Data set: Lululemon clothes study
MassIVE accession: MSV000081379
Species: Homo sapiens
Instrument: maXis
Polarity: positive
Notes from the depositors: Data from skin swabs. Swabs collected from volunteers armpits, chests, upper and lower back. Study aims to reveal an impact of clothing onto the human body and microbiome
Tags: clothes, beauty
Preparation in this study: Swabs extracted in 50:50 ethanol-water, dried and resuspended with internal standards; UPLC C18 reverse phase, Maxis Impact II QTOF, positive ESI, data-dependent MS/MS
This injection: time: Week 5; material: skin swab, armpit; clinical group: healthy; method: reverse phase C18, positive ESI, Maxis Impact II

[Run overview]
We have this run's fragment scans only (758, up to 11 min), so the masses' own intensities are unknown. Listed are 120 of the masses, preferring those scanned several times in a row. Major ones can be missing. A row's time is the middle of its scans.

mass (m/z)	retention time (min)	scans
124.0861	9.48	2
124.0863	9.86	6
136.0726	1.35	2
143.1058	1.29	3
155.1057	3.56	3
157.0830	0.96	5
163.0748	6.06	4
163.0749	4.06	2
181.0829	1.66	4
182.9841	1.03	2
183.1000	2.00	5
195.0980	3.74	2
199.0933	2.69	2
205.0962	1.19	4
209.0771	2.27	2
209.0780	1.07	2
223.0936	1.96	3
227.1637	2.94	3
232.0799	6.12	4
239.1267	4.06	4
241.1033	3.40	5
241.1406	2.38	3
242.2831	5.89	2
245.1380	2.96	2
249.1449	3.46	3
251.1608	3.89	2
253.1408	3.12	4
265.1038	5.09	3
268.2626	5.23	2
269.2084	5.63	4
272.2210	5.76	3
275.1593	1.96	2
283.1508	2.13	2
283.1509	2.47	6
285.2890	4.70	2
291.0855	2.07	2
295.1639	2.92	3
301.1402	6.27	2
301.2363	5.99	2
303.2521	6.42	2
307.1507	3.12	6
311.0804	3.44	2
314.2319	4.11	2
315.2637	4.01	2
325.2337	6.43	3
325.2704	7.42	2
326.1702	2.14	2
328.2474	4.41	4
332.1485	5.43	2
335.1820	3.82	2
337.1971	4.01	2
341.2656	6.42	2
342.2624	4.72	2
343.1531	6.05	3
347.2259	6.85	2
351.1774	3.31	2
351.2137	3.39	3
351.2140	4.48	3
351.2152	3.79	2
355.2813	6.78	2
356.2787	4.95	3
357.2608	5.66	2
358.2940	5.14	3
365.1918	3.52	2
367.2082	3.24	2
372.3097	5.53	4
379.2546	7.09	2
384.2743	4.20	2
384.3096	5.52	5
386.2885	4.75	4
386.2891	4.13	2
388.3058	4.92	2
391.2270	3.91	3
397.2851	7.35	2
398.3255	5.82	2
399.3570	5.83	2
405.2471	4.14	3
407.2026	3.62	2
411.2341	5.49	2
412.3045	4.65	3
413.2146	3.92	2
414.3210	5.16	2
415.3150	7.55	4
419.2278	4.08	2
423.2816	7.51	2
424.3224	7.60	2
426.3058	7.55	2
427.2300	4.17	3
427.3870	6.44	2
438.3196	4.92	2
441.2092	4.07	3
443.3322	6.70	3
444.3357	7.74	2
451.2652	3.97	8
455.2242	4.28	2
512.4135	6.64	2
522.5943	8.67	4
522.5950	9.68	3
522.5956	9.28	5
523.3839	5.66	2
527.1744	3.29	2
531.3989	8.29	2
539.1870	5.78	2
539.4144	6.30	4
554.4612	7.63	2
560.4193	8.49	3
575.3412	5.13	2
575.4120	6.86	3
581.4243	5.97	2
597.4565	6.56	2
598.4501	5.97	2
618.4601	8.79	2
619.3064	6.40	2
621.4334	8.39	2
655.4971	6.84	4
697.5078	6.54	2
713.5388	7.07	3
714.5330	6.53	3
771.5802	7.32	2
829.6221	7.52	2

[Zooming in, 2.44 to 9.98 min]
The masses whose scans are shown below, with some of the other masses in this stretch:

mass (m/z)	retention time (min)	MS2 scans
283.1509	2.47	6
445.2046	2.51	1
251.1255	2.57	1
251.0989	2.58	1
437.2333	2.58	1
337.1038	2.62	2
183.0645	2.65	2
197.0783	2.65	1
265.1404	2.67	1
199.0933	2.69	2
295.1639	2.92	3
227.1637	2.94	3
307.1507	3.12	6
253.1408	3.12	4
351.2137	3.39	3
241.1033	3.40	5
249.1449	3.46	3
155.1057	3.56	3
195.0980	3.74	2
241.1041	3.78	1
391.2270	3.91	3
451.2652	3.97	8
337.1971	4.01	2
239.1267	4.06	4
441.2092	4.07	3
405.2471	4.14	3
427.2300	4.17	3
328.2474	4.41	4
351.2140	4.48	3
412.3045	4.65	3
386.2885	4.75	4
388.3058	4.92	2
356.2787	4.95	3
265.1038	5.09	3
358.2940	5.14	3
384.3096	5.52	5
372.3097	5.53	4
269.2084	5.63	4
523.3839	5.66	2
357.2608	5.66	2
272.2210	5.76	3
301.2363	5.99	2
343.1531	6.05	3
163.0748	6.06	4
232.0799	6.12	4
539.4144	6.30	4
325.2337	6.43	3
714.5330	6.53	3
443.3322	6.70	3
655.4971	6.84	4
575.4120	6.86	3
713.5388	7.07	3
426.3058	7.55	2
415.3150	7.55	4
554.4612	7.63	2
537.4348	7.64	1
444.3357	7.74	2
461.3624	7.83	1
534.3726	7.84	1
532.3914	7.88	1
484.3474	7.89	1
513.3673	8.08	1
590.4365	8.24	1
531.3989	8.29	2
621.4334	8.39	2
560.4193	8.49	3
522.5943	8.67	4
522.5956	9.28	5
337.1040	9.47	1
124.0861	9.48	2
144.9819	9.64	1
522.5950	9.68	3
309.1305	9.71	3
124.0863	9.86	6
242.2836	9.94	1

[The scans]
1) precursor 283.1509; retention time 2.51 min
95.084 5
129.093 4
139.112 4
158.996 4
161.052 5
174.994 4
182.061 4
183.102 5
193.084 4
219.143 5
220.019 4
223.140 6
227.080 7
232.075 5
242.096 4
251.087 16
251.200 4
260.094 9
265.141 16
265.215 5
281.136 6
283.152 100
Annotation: Best ion formula, uncertain: C15H23O5+. A better scan would help confirm this.

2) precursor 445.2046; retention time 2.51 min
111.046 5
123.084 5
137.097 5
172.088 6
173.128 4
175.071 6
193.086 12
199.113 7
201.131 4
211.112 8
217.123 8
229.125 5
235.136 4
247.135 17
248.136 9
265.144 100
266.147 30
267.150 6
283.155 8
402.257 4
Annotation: Tentatively dihydrophaseic acid 4-O-glucoside, CC(C=CC1(O)C2(C)COC1(C)CC(OC1OC(CO)C(O)C(O)C1O)C2)=CC(=O)O or a related isomer (C21H32O10, [M+H]+). Likely class: Prenol lipids.
Fragment ions:
111.046: C6H7O2+
137.097: C9H13O+
193.086: C11H13O3+
199.113: C14H15O+
211.112: C15H15O+
217.123: C14H17O2+
229.125: C15H17O2+
247.135: C15H19O3+ (C6H14O7 lost)
265.144: C15H21O4+ (C6H12O6 lost)
283.155: C15H23O5+ (C6H10O5 lost)

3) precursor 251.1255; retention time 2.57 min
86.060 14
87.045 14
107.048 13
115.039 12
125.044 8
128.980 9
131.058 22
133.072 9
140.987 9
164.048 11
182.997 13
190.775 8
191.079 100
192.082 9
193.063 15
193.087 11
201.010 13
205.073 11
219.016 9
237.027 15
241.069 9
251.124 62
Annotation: Fragments with one fitting formula: 87.045 C4H7O2+, 86.060 C4H8NO+.

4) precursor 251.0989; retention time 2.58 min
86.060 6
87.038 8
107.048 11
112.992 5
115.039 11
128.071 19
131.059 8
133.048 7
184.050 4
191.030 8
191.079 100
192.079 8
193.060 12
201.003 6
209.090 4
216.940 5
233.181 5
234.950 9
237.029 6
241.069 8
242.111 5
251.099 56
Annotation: Mass differences fit C2H4O2 to 191.079. Fragments with one fitting formula: 86.060 C4H8NO+.

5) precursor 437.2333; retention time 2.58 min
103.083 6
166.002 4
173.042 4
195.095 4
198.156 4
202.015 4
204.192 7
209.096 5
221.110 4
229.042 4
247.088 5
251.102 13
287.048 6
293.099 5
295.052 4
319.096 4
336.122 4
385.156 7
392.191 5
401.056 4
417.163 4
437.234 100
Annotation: Ion formula C18H38NaO10+; adduct and structure open. Another ion of the same compound would help confirm this.

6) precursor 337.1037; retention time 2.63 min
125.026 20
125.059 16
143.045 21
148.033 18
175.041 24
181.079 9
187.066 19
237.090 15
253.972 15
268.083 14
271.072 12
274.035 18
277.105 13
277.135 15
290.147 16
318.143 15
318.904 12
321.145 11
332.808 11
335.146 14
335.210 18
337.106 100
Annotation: Best ion formula, uncertain: C18H18NaO5+. Another ion of the same compound would help confirm this.

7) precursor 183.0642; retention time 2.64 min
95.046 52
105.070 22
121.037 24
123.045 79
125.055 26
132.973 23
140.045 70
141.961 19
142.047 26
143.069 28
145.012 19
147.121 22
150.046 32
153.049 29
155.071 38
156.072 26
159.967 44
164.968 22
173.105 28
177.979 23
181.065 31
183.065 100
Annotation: C9H11O4+; most likely C9H10O4 as [M+H]+. No structure assigned. Much of the strong signal is not assigned to this ion.

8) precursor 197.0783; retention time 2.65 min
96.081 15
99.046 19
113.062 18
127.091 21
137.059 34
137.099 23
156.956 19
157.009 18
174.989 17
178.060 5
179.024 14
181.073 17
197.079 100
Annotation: Best ion formula, uncertain: C8H14NaO4+. A better scan would help confirm this.

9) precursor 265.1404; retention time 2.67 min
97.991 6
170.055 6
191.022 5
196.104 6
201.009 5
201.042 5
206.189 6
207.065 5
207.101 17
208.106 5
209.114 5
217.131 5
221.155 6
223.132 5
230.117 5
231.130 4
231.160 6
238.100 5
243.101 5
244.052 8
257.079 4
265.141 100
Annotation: Best ion formula, uncertain: C15H21O4+. A better scan would help confirm this.

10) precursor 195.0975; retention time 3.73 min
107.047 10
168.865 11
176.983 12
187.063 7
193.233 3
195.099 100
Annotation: Best ion formula, uncertain: C9H16NaO3+. A better scan would help confirm this.

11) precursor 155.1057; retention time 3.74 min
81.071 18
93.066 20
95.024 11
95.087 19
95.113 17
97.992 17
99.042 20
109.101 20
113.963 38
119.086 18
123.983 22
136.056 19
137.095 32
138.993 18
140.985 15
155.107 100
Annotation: C9H15O2+; most likely C9H14O2 as [M+H]+. No structure assigned.

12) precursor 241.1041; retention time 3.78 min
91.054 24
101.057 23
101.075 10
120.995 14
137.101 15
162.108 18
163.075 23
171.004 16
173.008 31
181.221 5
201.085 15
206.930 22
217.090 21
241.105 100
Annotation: Best ion formula, uncertain: C10H18NaO5+. Another ion of the same compound would help confirm this.

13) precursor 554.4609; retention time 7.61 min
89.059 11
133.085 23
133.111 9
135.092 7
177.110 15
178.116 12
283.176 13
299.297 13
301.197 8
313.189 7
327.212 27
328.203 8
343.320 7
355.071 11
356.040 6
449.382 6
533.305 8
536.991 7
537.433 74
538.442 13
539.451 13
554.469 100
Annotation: Best ion formula, uncertain: C29H64NO8+. Another ion of the same compound would help confirm this.
Fragment ions:
283.176: C12H27O7+
299.297: C19H39O2+
313.189: C13H29O8+
449.382: C25H53O6+ (C4H11NO2 lost)
537.433: C29H61O8+ (NH3 lost)
554.469: C29H64NO8+ (precursor)

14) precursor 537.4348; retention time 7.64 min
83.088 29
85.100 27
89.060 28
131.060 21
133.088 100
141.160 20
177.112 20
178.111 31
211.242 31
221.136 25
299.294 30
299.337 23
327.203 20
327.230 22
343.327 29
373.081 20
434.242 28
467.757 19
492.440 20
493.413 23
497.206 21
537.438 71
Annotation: Ion formula C29H61O8+; adduct and structure open. A better scan would help confirm this.

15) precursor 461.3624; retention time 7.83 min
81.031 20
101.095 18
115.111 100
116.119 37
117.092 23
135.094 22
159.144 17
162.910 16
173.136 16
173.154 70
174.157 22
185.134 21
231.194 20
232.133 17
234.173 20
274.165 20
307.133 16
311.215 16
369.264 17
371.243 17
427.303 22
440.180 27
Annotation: Fragments with one fitting formula: 116.119 C5H14N3+.

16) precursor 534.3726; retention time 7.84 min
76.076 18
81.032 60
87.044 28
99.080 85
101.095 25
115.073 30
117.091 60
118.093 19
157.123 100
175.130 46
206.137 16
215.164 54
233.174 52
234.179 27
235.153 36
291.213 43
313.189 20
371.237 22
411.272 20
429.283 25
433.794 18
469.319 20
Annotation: Fragments with one fitting formula: 87.044 C4H7O2+, 76.076 C3H10NO+.

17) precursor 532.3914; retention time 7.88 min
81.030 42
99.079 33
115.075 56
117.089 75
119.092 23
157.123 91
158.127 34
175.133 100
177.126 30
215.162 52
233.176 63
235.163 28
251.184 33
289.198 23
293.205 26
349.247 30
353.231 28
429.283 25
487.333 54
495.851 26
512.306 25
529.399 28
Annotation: Mass differences fit C2H7N to 487.333.

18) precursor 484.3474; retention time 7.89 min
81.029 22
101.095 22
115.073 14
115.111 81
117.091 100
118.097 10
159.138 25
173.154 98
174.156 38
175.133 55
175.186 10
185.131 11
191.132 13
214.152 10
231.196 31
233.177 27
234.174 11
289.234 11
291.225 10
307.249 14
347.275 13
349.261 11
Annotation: Best ion formula, uncertain: C23H50NO9+. A better scan would help confirm this.
Fragment ions:
101.095: C6H13O+
115.111: C7H15O+
117.091: C6H13O2+
159.138: C9H19O2+
173.154: C10H21O2+
175.133: C9H19O3+
185.131: C14H17+
231.196: C13H27O3+
307.249: C16H35O5+ (C7H15NO4 lost)

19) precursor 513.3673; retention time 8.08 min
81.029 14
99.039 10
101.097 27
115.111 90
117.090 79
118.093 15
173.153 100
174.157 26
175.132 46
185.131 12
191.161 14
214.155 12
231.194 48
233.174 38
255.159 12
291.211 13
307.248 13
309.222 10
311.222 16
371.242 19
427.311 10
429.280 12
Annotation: Formula candidates: C31H49N2O4+ 0.28.

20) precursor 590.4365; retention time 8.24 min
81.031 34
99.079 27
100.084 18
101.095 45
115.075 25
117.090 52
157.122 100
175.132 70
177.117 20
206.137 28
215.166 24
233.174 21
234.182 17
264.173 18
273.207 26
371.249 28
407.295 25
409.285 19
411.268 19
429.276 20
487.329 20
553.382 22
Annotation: Formula candidates: C30H60N3O8+ 0.13.

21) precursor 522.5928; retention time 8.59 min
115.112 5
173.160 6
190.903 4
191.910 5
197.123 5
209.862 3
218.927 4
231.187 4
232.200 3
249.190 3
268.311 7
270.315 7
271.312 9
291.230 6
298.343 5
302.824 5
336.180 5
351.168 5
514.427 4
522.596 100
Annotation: Best ion formula, uncertain: C36H76N+. A better scan would help confirm this.

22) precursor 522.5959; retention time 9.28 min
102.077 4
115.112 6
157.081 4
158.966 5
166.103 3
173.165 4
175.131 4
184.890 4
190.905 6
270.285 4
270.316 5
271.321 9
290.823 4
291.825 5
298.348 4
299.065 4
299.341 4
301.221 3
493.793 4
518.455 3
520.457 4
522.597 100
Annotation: Best ion formula, uncertain: C36H76N+.

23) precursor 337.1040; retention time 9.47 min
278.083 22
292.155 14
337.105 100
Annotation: Best ion formula, uncertain: C18H18NaO5+. Another ion of the same compound would help confirm this.

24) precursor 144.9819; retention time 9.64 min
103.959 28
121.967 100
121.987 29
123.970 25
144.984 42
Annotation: Best ion formula, uncertain: C2H7ClO3P+. Much of the strong signal is not assigned to this ion.

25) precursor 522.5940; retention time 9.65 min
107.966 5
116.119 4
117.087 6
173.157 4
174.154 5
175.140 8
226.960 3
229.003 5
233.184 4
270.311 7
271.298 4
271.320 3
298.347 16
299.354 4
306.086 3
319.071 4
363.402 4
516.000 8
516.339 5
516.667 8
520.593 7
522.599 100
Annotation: Best ion formula, uncertain: C36H76N+. A better scan would help confirm this.

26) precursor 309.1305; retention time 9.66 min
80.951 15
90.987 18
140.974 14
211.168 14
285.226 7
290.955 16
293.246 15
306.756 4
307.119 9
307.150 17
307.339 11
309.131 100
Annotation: Ion formula C14H22NaO6+; adduct and structure open. Another ion of the same compound would help confirm this.

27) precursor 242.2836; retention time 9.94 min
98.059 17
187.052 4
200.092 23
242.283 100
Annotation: Best ion formula, uncertain: C16H36N+.

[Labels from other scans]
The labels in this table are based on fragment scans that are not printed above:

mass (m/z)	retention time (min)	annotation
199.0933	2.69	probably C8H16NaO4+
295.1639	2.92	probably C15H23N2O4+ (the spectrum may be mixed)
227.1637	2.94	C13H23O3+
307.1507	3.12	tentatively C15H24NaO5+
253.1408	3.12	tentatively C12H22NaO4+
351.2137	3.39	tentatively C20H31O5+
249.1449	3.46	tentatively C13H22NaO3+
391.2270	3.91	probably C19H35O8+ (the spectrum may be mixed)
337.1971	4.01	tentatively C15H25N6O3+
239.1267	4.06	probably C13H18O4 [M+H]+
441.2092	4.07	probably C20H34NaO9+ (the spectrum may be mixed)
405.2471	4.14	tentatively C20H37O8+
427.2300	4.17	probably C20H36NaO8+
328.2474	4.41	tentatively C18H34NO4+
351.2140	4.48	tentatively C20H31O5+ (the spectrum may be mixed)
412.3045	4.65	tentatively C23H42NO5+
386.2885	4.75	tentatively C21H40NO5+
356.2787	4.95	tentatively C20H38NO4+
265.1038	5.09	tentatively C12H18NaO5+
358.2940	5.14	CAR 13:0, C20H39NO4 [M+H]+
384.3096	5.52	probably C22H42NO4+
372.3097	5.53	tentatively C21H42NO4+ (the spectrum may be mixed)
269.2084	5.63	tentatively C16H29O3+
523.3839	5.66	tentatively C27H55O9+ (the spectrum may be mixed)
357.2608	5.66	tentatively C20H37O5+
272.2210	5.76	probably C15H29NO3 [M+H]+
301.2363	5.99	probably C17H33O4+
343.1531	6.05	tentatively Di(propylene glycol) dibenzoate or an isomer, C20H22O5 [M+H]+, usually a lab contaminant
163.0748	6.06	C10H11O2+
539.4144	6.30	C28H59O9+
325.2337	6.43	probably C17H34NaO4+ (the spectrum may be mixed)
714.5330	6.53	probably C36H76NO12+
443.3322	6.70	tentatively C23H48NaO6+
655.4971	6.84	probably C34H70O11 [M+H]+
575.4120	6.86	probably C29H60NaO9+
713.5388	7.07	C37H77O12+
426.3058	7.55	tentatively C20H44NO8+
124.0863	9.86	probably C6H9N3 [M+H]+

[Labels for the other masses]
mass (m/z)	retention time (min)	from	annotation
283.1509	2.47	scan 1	tentatively C15H23O5+
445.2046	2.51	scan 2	tentatively dihydrophaseic acid 4-O-glucoside or an isomer, C21H32O10 [M+H]+
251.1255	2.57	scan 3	unassigned
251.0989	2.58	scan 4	unassigned
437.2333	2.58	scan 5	probably C18H38NaO10+
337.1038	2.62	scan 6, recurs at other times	tentatively C18H18NaO5+ (perhaps background, or a peak's tail)
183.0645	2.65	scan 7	probably C9H10O4 [M+H]+ (the spectrum may be mixed)
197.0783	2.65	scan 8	tentatively C8H14NaO4+
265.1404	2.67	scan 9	tentatively C15H21O4+
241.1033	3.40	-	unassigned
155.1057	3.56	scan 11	probably C9H14O2 [M+H]+
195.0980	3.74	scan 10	tentatively C9H16NaO3+
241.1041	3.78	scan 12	tentatively C10H18NaO5+
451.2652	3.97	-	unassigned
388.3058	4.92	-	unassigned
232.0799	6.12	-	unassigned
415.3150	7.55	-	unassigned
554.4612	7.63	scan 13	tentatively C29H64NO8+
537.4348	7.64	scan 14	probably C29H61O8+
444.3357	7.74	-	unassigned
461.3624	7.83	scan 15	unassigned
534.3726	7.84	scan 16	unassigned
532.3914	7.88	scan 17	unassigned
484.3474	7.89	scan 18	tentatively C23H50NO9+
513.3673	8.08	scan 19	unassigned
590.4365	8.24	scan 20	unassigned
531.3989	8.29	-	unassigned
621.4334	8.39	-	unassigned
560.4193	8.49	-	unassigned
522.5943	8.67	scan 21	tentatively C36H76N+
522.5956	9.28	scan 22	tentatively C36H76N+
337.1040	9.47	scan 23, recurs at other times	tentatively C18H18NaO5+ (perhaps background, or a peak's tail)
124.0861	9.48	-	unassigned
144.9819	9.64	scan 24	tentatively C2H7ClO3P+ (the spectrum may be mixed)
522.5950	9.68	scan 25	tentatively C36H76N+
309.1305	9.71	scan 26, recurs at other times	probably C14H22NaO6+ (perhaps background, or a peak's tail)
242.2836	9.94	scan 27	tentatively C16H36N+